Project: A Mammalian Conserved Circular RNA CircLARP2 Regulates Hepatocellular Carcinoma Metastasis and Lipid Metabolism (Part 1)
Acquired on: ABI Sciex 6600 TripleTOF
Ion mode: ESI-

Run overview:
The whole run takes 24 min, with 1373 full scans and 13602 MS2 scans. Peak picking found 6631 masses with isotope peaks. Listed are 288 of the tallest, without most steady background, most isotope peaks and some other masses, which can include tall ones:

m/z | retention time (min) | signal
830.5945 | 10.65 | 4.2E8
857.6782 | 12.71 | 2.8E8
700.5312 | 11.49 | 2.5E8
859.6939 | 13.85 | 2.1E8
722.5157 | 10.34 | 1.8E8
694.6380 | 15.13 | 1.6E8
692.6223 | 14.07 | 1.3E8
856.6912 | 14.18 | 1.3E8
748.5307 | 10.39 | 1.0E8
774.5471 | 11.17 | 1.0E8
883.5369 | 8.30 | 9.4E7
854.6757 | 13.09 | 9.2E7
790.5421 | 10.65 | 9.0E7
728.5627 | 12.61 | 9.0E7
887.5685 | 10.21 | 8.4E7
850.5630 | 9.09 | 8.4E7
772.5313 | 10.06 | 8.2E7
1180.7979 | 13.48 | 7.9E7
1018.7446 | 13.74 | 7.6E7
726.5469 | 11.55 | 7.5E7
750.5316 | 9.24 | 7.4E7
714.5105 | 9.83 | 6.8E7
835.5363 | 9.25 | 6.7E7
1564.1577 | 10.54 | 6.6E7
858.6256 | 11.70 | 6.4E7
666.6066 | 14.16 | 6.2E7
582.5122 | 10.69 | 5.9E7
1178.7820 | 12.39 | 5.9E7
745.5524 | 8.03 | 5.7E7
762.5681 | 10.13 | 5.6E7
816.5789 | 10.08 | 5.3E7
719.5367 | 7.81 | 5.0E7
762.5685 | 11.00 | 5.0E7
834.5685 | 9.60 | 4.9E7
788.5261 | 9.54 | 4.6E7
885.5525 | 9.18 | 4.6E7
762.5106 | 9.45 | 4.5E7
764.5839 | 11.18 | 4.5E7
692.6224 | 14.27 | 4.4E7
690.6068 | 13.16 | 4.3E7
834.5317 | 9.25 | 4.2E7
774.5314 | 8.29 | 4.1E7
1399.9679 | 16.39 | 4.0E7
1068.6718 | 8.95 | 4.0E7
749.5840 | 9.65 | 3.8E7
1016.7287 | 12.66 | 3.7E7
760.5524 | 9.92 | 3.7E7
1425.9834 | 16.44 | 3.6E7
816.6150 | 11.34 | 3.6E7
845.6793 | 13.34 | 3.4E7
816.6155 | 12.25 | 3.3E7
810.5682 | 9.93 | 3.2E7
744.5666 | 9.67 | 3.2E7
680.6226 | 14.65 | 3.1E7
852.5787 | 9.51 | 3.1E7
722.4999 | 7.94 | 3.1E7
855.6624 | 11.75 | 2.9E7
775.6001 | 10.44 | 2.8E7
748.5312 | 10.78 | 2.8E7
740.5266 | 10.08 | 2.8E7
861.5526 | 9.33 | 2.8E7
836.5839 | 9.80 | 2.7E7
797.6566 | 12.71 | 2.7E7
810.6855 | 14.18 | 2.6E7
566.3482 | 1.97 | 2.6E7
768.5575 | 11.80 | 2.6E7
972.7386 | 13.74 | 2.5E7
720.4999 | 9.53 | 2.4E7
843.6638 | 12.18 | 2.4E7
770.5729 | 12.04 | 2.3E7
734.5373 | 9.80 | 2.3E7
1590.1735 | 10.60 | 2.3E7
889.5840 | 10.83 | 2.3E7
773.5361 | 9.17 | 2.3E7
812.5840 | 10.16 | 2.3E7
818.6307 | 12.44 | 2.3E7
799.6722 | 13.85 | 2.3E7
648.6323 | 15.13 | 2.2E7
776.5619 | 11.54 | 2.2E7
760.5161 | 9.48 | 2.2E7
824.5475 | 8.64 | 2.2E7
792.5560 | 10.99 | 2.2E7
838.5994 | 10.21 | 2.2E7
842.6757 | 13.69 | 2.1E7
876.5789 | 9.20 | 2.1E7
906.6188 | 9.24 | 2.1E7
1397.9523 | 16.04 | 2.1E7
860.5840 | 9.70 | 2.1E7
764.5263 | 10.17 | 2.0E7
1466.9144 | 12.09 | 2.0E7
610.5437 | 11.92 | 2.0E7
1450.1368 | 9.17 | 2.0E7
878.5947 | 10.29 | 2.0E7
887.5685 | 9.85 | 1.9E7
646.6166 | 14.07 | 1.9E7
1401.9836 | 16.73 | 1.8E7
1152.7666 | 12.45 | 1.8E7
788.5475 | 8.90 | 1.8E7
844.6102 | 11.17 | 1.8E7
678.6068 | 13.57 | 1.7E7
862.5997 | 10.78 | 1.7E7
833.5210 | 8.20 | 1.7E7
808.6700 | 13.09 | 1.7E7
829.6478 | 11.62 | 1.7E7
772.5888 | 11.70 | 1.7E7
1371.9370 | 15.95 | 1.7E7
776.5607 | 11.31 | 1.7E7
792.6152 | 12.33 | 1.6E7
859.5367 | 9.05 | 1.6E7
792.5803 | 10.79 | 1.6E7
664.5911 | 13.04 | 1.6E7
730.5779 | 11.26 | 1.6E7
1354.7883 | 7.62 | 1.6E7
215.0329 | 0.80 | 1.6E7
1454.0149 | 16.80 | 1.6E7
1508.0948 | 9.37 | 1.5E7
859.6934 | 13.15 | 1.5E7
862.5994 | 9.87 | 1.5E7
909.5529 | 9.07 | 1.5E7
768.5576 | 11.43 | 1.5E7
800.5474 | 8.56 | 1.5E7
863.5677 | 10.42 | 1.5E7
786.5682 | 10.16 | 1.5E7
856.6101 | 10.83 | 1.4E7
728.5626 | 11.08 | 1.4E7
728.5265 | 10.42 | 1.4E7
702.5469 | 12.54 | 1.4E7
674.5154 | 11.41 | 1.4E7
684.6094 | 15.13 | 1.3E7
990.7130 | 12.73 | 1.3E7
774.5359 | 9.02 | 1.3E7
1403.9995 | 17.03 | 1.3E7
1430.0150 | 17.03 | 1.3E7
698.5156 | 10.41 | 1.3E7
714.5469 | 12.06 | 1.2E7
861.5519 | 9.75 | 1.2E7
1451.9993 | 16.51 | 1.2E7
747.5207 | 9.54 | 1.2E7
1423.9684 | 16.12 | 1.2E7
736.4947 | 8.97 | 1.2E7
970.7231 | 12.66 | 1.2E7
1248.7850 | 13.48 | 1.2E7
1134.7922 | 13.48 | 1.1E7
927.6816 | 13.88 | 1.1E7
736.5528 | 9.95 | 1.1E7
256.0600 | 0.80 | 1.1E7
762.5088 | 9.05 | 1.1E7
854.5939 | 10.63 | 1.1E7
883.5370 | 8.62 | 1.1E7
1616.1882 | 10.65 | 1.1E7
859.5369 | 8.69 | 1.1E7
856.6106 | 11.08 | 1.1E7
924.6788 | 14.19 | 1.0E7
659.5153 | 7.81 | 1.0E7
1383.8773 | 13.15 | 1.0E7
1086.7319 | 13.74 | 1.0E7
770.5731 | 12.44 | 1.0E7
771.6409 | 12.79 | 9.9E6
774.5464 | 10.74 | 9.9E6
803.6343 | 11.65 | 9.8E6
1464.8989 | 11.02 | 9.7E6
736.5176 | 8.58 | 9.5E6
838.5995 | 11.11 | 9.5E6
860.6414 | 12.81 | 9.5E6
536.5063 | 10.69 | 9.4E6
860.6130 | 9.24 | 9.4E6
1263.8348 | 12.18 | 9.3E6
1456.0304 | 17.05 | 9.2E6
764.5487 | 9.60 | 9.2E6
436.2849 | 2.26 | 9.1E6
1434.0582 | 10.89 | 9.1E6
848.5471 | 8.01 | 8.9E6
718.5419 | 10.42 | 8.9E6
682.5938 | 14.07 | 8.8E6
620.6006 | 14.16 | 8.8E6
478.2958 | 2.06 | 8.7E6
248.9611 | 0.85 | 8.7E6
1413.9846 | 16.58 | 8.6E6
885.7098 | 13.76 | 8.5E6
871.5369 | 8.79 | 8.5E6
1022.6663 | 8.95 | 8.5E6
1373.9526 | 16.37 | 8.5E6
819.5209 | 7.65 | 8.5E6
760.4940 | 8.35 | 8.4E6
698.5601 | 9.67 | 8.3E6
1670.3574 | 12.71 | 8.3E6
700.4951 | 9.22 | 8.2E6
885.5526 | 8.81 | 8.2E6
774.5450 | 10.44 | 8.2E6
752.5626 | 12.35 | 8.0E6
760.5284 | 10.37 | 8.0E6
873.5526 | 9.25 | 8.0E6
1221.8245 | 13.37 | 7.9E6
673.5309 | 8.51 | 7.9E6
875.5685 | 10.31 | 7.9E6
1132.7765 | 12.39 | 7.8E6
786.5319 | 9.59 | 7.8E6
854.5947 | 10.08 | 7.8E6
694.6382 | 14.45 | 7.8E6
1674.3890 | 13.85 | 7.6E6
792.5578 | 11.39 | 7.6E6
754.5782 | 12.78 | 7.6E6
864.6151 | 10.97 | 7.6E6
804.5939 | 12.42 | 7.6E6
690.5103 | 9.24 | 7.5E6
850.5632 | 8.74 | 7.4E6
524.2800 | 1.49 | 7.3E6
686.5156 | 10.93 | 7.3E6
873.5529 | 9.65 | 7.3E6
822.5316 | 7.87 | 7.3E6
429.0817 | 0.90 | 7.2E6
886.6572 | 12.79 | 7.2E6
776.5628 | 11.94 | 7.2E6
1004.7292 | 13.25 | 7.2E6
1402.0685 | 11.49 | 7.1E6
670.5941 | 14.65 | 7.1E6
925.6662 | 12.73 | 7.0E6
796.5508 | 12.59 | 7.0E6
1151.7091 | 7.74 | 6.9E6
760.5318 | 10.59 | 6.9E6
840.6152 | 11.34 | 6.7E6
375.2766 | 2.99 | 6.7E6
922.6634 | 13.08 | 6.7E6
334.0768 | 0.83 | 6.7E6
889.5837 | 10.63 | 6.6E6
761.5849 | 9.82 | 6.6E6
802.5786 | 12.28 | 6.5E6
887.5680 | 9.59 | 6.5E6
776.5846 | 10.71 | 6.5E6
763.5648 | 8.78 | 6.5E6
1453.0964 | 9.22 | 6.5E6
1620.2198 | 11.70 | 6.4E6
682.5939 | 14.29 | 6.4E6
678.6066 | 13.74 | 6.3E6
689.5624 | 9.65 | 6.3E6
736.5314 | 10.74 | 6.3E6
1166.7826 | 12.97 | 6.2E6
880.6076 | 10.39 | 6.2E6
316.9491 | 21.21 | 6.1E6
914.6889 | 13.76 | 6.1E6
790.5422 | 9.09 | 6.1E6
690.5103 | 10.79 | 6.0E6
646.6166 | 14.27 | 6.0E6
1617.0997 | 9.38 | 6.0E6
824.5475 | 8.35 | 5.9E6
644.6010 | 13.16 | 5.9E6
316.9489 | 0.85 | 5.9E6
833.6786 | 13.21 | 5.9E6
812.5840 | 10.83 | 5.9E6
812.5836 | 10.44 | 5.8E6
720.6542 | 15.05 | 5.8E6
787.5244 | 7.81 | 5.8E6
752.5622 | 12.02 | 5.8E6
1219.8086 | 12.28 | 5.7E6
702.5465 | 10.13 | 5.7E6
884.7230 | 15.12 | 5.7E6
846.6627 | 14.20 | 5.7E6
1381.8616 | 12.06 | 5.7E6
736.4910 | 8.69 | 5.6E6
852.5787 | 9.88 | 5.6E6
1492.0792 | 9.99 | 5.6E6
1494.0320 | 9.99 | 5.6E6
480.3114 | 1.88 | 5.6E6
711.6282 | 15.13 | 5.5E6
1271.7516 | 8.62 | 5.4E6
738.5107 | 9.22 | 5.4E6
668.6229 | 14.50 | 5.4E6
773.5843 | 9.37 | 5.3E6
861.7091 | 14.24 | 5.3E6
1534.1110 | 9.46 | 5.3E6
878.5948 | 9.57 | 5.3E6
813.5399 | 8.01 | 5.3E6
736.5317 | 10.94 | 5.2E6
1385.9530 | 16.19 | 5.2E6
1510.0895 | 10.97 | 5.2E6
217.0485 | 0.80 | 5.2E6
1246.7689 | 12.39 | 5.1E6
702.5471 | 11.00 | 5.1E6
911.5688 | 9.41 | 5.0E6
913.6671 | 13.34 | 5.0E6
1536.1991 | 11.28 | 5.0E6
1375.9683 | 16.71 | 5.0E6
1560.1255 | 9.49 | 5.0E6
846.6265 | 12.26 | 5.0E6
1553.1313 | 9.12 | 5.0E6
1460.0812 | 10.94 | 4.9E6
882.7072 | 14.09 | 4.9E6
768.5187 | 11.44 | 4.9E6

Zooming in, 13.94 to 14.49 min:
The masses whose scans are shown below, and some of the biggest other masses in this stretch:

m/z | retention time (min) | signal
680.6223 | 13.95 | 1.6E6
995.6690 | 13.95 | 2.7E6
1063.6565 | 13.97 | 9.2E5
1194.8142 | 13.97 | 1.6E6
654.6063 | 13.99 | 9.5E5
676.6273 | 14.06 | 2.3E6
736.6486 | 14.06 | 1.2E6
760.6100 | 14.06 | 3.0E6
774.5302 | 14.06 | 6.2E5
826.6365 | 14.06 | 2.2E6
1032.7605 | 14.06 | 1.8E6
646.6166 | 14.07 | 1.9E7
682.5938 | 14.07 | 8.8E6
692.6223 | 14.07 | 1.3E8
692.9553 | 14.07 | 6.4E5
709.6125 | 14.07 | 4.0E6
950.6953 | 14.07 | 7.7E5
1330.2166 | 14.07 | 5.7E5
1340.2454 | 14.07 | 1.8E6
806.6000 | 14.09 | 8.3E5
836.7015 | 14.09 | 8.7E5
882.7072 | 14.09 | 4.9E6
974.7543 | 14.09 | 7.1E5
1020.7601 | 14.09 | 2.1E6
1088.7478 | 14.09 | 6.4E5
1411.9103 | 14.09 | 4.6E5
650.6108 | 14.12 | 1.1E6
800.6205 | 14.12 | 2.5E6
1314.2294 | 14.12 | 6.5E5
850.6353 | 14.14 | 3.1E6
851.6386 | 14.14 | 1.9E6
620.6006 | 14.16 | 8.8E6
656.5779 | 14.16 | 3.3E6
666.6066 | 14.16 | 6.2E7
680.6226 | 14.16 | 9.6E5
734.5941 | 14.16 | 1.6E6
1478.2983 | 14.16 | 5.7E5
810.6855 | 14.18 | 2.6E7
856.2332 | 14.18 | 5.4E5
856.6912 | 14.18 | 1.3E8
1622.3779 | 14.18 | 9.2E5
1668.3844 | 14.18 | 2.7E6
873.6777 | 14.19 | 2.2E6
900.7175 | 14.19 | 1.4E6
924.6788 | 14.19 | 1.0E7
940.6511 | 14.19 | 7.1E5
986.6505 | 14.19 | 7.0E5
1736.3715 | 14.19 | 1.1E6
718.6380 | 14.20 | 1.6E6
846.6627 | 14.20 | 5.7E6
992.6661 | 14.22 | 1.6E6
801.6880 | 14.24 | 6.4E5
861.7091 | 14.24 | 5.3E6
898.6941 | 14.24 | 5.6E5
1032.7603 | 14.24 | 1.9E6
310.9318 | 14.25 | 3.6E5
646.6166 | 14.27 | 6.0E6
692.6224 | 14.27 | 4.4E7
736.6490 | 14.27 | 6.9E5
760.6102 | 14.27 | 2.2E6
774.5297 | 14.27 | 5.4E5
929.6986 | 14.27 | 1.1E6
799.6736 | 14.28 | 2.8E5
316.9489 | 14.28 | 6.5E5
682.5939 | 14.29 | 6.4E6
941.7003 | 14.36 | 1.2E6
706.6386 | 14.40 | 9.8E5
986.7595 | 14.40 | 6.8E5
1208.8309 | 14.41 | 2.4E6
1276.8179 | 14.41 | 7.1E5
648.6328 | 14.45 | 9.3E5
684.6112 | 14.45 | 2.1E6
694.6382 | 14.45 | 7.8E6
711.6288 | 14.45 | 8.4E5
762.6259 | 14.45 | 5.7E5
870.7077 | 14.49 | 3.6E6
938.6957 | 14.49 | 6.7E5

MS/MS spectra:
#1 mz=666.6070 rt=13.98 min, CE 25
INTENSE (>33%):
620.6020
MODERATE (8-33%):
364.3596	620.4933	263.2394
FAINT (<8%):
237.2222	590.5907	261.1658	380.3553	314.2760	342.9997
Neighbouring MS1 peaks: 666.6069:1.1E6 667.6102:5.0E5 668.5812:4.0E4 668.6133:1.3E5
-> Ion formula C41H80NO5-; adduct and structure open. Likely class: Sphingolipids.
Peaks: 237.2222 C16H29O-; 263.2394 C18H31O-; 364.3596 C24H46NO-; 380.3553 C24H46NO2-; 590.5907 C39H76NO2- loss of C2H4O3; 620.6020 C40H78NO3- loss of CH2O2

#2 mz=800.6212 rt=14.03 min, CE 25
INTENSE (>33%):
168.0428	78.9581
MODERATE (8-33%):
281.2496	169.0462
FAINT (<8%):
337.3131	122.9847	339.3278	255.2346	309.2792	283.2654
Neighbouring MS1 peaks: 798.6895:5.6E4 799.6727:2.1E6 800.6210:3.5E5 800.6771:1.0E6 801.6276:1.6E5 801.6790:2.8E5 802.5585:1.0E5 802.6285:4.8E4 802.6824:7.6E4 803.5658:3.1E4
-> Likely the lipid PE 40:1 (C45H88NO8P, [M-H]-). A better scan would help confirm this. The spectrum may be mixed.
Peaks: 122.9847 C2H4O4P-; 168.0428 C4H11NO4P-; 255.2346 C16H31O2-; 281.2496 C18H33O2-; 337.3131 C22H41O2-; 339.3278 C22H43O2-

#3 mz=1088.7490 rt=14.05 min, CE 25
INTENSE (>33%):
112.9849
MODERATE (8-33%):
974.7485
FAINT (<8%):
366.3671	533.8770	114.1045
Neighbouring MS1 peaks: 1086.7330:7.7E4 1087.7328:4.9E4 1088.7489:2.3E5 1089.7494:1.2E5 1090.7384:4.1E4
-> Ion formula C56H105F3NO15-; adduct and structure open. Another ion of the same compound would help confirm this.

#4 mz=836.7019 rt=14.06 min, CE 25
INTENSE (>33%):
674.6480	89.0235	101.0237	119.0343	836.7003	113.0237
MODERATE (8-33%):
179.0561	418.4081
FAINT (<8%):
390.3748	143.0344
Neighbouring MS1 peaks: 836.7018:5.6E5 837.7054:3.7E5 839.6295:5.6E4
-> Likely formula C50H95NO8 ([M-H]-, ion C50H94NO8-).

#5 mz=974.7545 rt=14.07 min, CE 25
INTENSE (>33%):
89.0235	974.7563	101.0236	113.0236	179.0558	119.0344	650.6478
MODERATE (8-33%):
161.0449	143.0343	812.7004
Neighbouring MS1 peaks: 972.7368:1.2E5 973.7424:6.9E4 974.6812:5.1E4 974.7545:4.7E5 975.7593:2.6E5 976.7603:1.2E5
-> Ion formula C54H104NO13-; adduct and structure open.

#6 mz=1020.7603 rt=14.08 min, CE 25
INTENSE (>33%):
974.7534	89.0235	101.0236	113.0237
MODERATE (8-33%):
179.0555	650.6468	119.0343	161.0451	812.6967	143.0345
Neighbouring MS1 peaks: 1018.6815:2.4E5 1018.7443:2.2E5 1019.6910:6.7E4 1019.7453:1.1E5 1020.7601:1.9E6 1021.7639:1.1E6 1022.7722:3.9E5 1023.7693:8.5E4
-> Elutes with scan 5, and together they fit one molecule, C54H105NO13, as [M-H]- there and [M+HCOO]- here. The ion is then C55H106NO15-.

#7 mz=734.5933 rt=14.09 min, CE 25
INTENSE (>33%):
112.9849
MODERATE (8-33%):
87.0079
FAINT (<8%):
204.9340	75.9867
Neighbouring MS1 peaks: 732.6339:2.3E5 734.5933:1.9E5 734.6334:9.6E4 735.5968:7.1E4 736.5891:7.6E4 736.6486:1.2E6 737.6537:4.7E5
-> Comes out with scan 1, and the two masses fit one molecule, C40H79NO3, as [M+HCOO]- there and [M+HCOO+HCOONa]- here. The ion is then C42H81NNaO7-.

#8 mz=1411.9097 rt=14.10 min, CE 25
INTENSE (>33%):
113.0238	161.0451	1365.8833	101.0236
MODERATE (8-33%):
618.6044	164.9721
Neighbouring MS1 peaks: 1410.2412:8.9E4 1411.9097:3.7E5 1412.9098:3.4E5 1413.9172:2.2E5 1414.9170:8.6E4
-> Likely formula C70H130N2O23 ([M+HCOO]-, ion C71H131N2O25-).
Candidates for C70H130N2O23 [M+HCOO]-, with the chance of each: Gb4Cer d18:1/26:0, CCCCCCCCCCCCCC=CC(O)C(COC1OC(CO)C(OC2OC(CO)C(OC3OC(CO)C(O)C(OC4OC(CO)C(O)C(O)C4NC(C)=O)C3O)C(O)C2O)C(O)C1O)NC(=O)CCCCCCCCCCCCCCCCCCCCCCCCC: 0.09; GA1 d18:0/30:0, CCCCCCCCC=CCCCCCCCCCCCCCCCC(=O)NC(COC1OC(CO)C(OC2OC(CO)C(OC3OC(CO)C(O)C(OC4OC(CO)C(O)C(O)C4O)C3NC(C)=O)C(O)C2O)C(O)C1O)C(O)CCCCCCCCCCCCCCC: 0.03; Gb4Cer d18:0/26:1, CCCCCCCCC=CCCCCCCCCCCCCCCCC(=O)NC(COC1OC(CO)C(OC2OC(CO)C(OC3OC(CO)C(O)C(OC4OC(CO)C(O)C(O)C4NC(C)=O)C3O)C(O)C2O)C(O)C1O)C(O)CCCCCCCCCCCCCCC: 0.03; something else: 0.85
Peaks: 113.0238 C5H5O3-; 161.0451 C6H9O5-

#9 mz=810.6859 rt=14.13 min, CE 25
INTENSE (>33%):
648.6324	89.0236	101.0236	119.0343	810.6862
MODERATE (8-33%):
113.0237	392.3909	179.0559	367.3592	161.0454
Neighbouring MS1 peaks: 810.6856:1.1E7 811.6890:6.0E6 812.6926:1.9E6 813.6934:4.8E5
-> Lipid HexCer 42:1;O2 (C48H93NO8, [M-H]-); chains and positions are not fixed.

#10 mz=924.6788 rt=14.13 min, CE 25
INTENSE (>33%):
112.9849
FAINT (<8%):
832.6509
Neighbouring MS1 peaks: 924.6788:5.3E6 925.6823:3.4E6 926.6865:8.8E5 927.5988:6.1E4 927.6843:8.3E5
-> Elutes with scan 9, and together they fit one molecule, C48H93NO8, as [M-H]- there and [M+CF3COO]- here. So this ion is probably C50H93F3NO10-.

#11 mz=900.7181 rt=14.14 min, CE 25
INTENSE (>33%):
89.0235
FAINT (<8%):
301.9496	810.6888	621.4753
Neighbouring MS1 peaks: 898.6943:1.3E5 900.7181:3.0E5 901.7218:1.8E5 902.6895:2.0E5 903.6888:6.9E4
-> Best ion formula, uncertain: C51H98NO11-. Another ion of the same compound would help confirm this.

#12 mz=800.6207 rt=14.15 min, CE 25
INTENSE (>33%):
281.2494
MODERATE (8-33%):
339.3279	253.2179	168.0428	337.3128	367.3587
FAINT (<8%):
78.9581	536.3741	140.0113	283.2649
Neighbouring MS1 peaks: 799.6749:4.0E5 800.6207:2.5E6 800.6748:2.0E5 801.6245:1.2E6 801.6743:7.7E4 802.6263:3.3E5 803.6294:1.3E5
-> Fragments are those of a phosphatidylethanolamine. Mass fits PE 18:1_22:0, C45H88NO8P, as [M-H]-.
Peaks: 140.0113 C2H7NO4P-; 168.0428 C4H11NO4P-; 253.2179 C16H29O2-; 281.2494 C18H33O2-; 337.3128 C22H41O2-; 339.3279 C22H43O2-; 367.3587 C24H47O2-; 536.3741 C27H55NO7P-

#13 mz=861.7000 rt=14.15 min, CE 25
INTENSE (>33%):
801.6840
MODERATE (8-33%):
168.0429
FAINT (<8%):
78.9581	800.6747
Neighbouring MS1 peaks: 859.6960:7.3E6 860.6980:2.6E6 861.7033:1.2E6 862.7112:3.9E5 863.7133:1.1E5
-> Best ion formula, uncertain: C48H96N2O8P-. What was isolated is the M+2 isotope of that ion.

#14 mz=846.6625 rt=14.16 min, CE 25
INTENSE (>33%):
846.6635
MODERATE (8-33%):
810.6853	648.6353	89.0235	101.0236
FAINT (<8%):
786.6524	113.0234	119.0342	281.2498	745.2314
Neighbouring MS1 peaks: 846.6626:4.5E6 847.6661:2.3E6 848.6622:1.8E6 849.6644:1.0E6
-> Elutes with scan 9, and the two masses fit one molecule, C48H93NO8, as [M-H]- there and [M+Cl]- here. So this ion is probably C48H93ClNO8-.
Peaks: 281.2498 C18H33O2-; 810.6853 C48H92NO8- loss of HCl; 846.6635 precursor

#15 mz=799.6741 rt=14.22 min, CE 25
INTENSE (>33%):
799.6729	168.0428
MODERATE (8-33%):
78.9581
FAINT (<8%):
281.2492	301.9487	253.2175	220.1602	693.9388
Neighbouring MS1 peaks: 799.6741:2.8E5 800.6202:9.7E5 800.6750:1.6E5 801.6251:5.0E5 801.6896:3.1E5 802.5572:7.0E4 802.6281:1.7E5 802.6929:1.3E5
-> Likely formula C46H93N2O6P ([M-H]-, ion C46H92N2O6P-).
Peaks: 168.0428 C4H11NO4P-; 281.2492 C18H33O2-; 799.6729 precursor

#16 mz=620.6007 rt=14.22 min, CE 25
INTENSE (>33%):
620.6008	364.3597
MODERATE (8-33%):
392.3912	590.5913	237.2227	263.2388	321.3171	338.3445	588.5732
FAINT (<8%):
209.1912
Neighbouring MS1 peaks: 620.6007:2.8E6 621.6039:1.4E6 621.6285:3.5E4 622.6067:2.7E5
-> This mass peaks at the same time as that of scan 1, and together they fit one molecule, C40H79NO3, as [M+HCOO]- there and [M-H]- here. C40H79NO3, [M-H]-: Cer 40:1;O2 or an isomer (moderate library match). Compound class: ceramide.
Peaks: 209.1912 C14H25O-; 237.2227 C16H29O-; 263.2388 C18H31O-; 321.3171 C22H41O-; 338.3445 C22H44NO-; 364.3597 C24H46NO-; 392.3912 C26H50NO-; 588.5732 C39H74NO2- loss of CH4O; 620.6008 precursor

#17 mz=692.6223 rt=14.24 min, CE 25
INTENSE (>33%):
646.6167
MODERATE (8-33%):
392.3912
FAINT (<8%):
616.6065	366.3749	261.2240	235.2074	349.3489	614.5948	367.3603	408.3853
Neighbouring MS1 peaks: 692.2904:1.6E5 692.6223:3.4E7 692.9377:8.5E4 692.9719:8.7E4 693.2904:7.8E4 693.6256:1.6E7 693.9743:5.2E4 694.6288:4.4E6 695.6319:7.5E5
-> Ion formula C43H82NO5-; adduct and structure open.
Peaks: 235.2074 C16H27O-; 261.2240 C18H29O-; 349.3489 C24H45O-; 366.3749 C24H48NO-; 367.3603 C24H47O2-; 392.3912 C26H50NO-; 408.3853 C26H50NO2-; 616.6065 C41H78NO2- loss of C2H4O3; 646.6167 C42H80NO3- loss of CH2O2

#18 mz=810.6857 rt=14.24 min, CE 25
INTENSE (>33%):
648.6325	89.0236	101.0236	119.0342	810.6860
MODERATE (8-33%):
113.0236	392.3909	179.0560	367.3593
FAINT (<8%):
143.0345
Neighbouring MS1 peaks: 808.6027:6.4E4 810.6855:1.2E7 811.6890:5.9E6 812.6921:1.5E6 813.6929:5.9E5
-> Lipid HexCer 42:1;O2 (C48H93NO8, [M-H]-); chains and positions are not fixed.

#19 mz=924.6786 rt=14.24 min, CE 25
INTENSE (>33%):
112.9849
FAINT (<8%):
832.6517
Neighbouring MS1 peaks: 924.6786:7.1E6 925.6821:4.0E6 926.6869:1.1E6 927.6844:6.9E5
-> Elutes with scan 9, and together they fit one molecule, C48H93NO8, as [M-H]- there and [M+CF3COO]- here. The ion is then C50H93F3NO10-.

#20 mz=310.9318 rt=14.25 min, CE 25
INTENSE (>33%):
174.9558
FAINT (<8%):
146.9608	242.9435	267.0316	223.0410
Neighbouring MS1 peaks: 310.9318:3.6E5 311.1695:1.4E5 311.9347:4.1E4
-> Likely inorganic or metal-containing ion.

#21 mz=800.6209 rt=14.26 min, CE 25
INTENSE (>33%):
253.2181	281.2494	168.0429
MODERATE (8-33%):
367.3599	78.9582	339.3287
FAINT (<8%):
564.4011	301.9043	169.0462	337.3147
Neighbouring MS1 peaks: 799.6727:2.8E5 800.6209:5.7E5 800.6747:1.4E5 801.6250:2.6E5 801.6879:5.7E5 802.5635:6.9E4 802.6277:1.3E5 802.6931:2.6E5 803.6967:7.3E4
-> Lipid: PE 40:1 (C45H88NO8P, [M-H]-). Only the total of carbons and double bonds is known.
Peaks: 168.0429 C4H11NO4P-; 253.2181 C16H29O2-; 281.2494 C18H33O2-; 339.3287 C22H43O2-; 367.3599 C24H47O2-

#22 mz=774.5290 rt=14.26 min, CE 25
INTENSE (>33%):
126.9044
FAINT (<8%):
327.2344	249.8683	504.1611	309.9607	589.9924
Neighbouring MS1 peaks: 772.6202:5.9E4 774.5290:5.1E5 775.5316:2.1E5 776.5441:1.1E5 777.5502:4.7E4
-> Best ion formula, uncertain: C41H77NO10P-. A better scan would help confirm this. Much of the strong signal is not assigned to this ion.

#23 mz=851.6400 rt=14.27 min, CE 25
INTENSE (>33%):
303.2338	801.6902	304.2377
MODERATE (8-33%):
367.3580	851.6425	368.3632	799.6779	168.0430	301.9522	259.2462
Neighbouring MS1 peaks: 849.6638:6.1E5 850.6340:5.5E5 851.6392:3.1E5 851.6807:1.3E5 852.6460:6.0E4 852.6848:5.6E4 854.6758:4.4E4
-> Ion formula C49H89NO8P-; adduct and structure open. What was isolated is the M+1 isotope of that ion.

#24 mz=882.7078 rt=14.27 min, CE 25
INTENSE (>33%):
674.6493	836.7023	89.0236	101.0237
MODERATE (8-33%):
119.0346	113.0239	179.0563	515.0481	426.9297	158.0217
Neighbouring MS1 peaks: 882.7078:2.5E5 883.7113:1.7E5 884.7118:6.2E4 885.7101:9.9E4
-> This mass peaks at the same time as that of scan 4, and the two masses fit one molecule, C50H95NO8, as [M-H]- there and [M+HCOO]- here. The ion is then C51H96NO10-.
Peaks: 113.0239 C5H5O3-; 119.0346 C4H7O4-; 158.0217 C6H6O5-•; 179.0563 C6H11O6-; 674.6493 C44H84NO3-; 836.7023 C50H94NO8- loss of CH2O2

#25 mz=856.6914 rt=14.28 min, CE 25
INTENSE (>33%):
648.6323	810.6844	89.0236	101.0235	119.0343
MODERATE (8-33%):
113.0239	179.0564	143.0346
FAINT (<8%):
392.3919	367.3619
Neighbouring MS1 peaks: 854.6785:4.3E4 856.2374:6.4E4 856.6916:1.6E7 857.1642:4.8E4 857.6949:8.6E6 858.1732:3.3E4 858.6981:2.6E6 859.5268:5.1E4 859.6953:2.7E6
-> Appears at about the same time as scan 9, and together they fit one molecule, C48H93NO8, as [M-H]- there and [M+HCOO]- here. The ion is then C49H94NO10-.
Peaks: 113.0239 C5H5O3-; 119.0343 C4H7O4-; 143.0346 C6H7O4-; 179.0564 C6H11O6-; 392.3919 C26H50NO-; 648.6323 C42H82NO3-; 810.6844 C48H92NO8- loss of CH2O2

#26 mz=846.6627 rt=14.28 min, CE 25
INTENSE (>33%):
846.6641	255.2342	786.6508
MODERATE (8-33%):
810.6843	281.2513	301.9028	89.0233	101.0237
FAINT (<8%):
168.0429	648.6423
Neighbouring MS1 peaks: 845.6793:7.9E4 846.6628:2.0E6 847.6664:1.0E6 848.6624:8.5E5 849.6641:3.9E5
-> Elutes with scan 9, and the two masses fit one molecule, C48H93NO8, as [M-H]- there and [M+Cl]- here. From this scan alone: Best ion formula, uncertain: C47H93NO9P-. A better scan would help confirm this.

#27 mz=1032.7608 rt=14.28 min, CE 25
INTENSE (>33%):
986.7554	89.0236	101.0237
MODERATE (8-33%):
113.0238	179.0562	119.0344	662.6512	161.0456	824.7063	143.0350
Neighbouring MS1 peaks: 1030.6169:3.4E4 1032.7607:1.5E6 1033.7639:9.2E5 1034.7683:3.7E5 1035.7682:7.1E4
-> Ion formula C56H106NO15-; adduct and structure open. Likely class: Sphingolipids.
Peaks: 113.0238 C5H5O3-; 119.0344 C4H7O4-; 143.0350 C6H7O4-; 161.0456 C6H9O5-; 179.0562 C6H11O6-; 986.7554 C55H104NO13- loss of CH2O2

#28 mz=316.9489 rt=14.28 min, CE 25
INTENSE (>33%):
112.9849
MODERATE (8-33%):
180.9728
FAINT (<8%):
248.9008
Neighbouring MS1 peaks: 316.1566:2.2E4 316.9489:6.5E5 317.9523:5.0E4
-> Likely inorganic or metal-containing ion.

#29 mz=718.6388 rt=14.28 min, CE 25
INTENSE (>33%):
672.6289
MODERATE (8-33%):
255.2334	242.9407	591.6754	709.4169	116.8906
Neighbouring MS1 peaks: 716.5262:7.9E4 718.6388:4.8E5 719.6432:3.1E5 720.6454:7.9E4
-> Best ion formula, uncertain: C45H84NO5-.

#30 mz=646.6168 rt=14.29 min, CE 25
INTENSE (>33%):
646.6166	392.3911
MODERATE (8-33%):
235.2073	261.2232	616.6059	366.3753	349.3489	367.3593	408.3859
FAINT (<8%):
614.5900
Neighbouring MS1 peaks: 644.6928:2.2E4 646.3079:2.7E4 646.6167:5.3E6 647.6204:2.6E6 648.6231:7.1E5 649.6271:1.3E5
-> Elutes with scan 17, and together they fit one molecule, C42H81NO3, as [M+HCOO]- there and [M-H]- here. The ion is then C42H80NO3-.
Peaks: 235.2073 C16H27O-; 261.2232 C18H29O-; 349.3489 C24H45O-; 366.3753 C24H48NO-; 367.3593 C24H47O2-; 392.3911 C26H50NO-; 408.3859 C26H50NO2-; 614.5900 C41H76NO2- loss of CH4O; 616.6059 C41H78NO2- loss of CH2O; 646.6166 precursor

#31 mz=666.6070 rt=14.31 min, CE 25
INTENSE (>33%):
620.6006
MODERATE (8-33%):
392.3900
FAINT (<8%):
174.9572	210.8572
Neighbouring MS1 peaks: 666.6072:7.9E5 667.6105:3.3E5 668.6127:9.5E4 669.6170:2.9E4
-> Appears at about the same time as scan 16, and the two masses fit one molecule, C40H79NO3, as [M-H]- there and [M+HCOO]- here. The ion is then C41H80NO5-.
Peaks: 392.3900 C26H50NO-; 620.6006 C40H78NO3- loss of CH2O2

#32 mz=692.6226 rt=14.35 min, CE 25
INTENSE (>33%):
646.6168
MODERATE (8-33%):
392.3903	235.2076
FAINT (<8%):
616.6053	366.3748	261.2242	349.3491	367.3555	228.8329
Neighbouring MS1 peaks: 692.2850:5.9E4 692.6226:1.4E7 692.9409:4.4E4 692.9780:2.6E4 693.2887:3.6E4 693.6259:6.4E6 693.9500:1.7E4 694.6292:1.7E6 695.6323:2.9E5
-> Ion formula C43H82NO5-; adduct and structure open.
Peaks: 235.2076 C16H27O-; 349.3491 C24H45O-; 366.3748 C24H48NO-; 392.3903 C26H50NO-; 616.6053 C41H78NO2- loss of C2H4O3; 646.6168 C42H80NO3- loss of CH2O2

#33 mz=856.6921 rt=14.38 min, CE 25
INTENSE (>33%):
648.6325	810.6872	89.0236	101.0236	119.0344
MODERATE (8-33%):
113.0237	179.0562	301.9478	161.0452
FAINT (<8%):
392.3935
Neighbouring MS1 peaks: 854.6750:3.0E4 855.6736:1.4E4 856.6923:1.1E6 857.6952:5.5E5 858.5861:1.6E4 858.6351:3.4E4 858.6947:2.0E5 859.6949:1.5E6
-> This mass peaks at the same time as that of scan 9, and the two masses fit one molecule, C48H93NO8, as [M-H]- there and [M+HCOO]- here. That would make the ion C49H94NO10-.
Peaks: 113.0237 C5H5O3-; 119.0344 C4H7O4-; 161.0452 C6H9O5-; 179.0562 C6H11O6-; 648.6325 C42H82NO3-; 810.6872 C48H92NO8- loss of CH2O2

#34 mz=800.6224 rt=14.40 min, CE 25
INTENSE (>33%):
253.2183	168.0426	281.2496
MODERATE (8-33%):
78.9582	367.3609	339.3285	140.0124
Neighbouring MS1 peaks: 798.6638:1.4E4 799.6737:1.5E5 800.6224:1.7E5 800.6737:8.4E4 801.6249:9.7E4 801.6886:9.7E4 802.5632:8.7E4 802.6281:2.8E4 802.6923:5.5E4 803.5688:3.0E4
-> Fragments are those of a phosphatidylethanolamine. Mass fits PE 40:1, C45H88NO8P, as [M-H]-. Only the total of carbons and double bonds is known.
Peaks: 140.0124 C2H7NO4P-; 168.0426 C4H11NO4P-; 253.2183 C16H29O2-; 281.2496 C18H33O2-; 339.3285 C22H43O2-

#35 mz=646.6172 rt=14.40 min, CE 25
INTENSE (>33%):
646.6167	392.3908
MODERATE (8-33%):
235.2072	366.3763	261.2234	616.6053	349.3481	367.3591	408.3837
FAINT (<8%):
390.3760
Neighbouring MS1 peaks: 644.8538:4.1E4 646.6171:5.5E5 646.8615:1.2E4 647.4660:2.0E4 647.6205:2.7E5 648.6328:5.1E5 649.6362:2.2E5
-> Appears at about the same time as scan 17, and the two masses fit one molecule, C42H81NO3, as [M+HCOO]- there and [M-H]- here. That would make the ion C42H80NO3-.
Peaks: 235.2072 C16H27O-; 261.2234 C18H29O-; 349.3481 C24H45O-; 367.3591 C24H47O2-; 390.3760 C26H48NO-; 392.3908 C26H50NO-; 616.6053 C41H78NO2- loss of CH2O; 646.6167 precursor

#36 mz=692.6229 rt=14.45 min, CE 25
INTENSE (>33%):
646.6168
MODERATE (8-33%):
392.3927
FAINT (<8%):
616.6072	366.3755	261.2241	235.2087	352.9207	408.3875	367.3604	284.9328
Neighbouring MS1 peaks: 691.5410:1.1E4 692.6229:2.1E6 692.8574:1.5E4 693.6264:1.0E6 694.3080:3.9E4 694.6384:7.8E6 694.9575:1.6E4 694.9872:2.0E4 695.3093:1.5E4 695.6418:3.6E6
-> Ion formula C43H82NO5-; adduct and structure open.
Peaks: 261.2241 C18H29O-; 366.3755 C24H48NO-; 616.6072 C41H78NO2- loss of C2H4O3; 646.6168 C42H80NO3- loss of CH2O2

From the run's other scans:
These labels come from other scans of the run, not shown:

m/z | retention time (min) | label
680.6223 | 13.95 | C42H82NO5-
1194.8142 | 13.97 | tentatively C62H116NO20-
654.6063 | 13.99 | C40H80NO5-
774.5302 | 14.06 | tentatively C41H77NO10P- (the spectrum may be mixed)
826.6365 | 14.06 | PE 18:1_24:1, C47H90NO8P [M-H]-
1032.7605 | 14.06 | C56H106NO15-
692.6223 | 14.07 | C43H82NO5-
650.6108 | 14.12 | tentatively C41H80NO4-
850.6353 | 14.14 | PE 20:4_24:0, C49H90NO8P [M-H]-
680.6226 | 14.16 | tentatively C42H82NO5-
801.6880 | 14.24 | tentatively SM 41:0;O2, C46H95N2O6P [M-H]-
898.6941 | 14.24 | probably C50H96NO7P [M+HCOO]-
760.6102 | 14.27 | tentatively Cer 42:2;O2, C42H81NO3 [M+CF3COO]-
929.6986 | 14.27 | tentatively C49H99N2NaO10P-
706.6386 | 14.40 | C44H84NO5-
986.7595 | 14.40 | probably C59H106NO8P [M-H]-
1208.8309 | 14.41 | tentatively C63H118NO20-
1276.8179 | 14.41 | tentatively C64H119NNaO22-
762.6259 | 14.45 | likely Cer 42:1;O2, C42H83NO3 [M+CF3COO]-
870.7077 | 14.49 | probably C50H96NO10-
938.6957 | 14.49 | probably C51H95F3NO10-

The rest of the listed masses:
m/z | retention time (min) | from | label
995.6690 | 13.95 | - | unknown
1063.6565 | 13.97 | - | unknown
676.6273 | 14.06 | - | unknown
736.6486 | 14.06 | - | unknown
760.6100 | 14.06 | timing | probably [M+HCOO+HCOONa]- of the molecule that gives 692.6223 (C42H81NO3)
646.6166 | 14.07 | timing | probably [M-H]- of the molecule that gives 692.6223 (C42H81NO3)
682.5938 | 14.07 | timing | probably [M+Cl]- of the molecule that gives 692.6223 (C42H81NO3)
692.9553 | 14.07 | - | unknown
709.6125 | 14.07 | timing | probably [M+NO3]- of the molecule that gives 692.6223 (C42H81NO3)
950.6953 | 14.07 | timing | probably [M+CF3COO]- of the molecule that gives 836.7015 (C50H95NO8)
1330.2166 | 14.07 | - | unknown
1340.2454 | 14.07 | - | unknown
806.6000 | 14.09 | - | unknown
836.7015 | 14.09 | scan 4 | probably C50H95NO8 [M-H]-
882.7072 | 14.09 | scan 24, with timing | probably [M+HCOO]- of the molecule that gives 836.7015 (C50H95NO8)
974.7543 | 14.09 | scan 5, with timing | probably [M-H]- of the molecule that gives 1020.7601 (C54H105NO13)
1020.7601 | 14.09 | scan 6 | probably C55H106NO15-, which with 974.7543 fits [M+HCOO]- of C54H105NO13
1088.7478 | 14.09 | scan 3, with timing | probably C56H105F3NO15-, though it may just be [M+HCOO+HCOONa]- of the molecule that gives 1020.7601 (C54H105NO13)
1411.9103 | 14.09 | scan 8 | probably C70H130N2O23 [M+HCOO]-
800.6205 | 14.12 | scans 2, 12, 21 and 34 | likely PE 40:1, C45H88NO8P [M-H]- (the spectrum may be mixed)
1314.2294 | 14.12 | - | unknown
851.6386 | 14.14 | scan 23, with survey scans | probably an isotope peak of 850.6353
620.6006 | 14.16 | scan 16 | tentatively Cer 40:1;O2 or an isomer, C40H79NO3 [M-H]-
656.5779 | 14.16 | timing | probably [M+Cl]- of the molecule that gives 620.6006 (tentatively Cer 40:1;O2 or an isomer)
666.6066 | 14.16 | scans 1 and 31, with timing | probably [M+HCOO]- of the molecule that gives 620.6006 (tentatively Cer 40:1;O2 or an isomer)
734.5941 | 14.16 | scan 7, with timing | probably C42H81NNaO7-, though it may just be [M+CF3COO]- of the molecule that gives 620.6006 (tentatively Cer 40:1;O2 or an isomer)
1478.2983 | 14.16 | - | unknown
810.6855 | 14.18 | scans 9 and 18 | likely HexCer 42:1;O2, C48H93NO8 [M-H]-
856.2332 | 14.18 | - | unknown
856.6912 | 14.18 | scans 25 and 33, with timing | probably [M+HCOO]- of the molecule that gives 810.6855 (likely HexCer 42:1;O2)
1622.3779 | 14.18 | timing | probably [2M-H]- of the molecule that gives 810.6855 (likely HexCer 42:1;O2)
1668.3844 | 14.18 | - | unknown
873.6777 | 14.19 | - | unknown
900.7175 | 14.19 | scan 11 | tentatively C51H98NO11-
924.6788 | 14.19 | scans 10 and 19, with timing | probably [M+CF3COO]- of the molecule that gives 810.6855 (likely HexCer 42:1;O2)
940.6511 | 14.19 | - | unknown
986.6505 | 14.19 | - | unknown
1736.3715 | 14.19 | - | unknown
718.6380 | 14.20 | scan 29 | tentatively C45H84NO5-
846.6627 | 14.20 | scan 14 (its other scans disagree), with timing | probably [M+Cl]- of the molecule that gives 810.6855 (likely HexCer 42:1;O2)
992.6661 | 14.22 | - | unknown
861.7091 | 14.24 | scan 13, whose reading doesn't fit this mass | unknown
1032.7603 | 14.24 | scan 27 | C56H106NO15-
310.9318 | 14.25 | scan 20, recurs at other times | probably an inorganic or metal-containing ion (perhaps background, or a peak's tail)
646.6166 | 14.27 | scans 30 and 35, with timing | probably [M-H]- of the molecule that gives 760.6102 (tentatively Cer 42:2;O2)
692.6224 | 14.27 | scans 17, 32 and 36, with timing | probably [M+HCOO]- of the molecule that gives 760.6102 (tentatively Cer 42:2;O2)
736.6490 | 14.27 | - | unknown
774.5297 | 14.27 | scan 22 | tentatively C41H77NO10P- (the spectrum may be mixed)
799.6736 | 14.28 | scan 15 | probably C46H93N2O6P [M-H]-
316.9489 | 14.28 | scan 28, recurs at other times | probably an inorganic or metal-containing ion (perhaps background, or a peak's tail)
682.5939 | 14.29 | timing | probably [M+Cl]- of the molecule that gives 760.6102 (tentatively Cer 42:2;O2)
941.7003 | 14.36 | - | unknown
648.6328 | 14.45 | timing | probably [M-H]- of the molecule that gives 762.6259 (likely Cer 42:1;O2)
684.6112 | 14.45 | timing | probably [M+Cl]- of the molecule that gives 762.6259 (likely Cer 42:1;O2)
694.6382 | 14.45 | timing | probably [M+HCOO]- of the molecule that gives 762.6259 (likely Cer 42:1;O2)
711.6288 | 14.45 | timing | probably [M+NO3]- of the molecule that gives 762.6259 (likely Cer 42:1;O2)

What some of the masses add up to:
- At 14.07 min, 5 masses probably come from one molecule, C42H81NO3: 692.6223 [M+HCOO]-, 646.6166 [M-H]-, 682.5938 [M+Cl]-, 709.6125 [M+NO3]- and 760.6100 [M+HCOO+HCOONa]-.
- At 14.09 min, 3 masses probably come from one molecule, C50H95NO8: 836.7015 [M-H]-, 882.7072 [M+HCOO]- and 950.6953 [M+CF3COO]-.
- At 14.09 min, 2 masses probably come from one molecule, C54H105NO13: 1020.7601 [M+HCOO]- and 974.7543 [M-H]-.
- At 14.16 min, 3 masses probably come from one molecule, tentatively Cer 40:1;O2 or an isomer (C40H79NO3): 620.6006 [M-H]-, 666.6066 [M+HCOO]- and 656.5779 [M+Cl]-.
- At 14.18 min, 5 masses probably come from one molecule, likely HexCer 42:1;O2 (C48H93NO8): 810.6855 [M-H]-, 856.6912 [M+HCOO]-, 846.6627 [M+Cl]-, 924.6788 [M+CF3COO]- and 1622.3779 [2M-H]-.
- At 14.27 min, 4 masses probably come from one molecule, tentatively Cer 42:2;O2 (C42H81NO3): 760.6102 [M+CF3COO]-, 646.6166 [M-H]-, 692.6224 [M+HCOO]- and 682.5939 [M+Cl]-.
- At 14.45 min, 5 masses probably come from one molecule, likely Cer 42:1;O2 (C42H83NO3): 762.6259 [M+CF3COO]-, 648.6328 [M-H]-, 694.6382 [M+HCOO]-, 684.6112 [M+Cl]- and 711.6288 [M+NO3]-.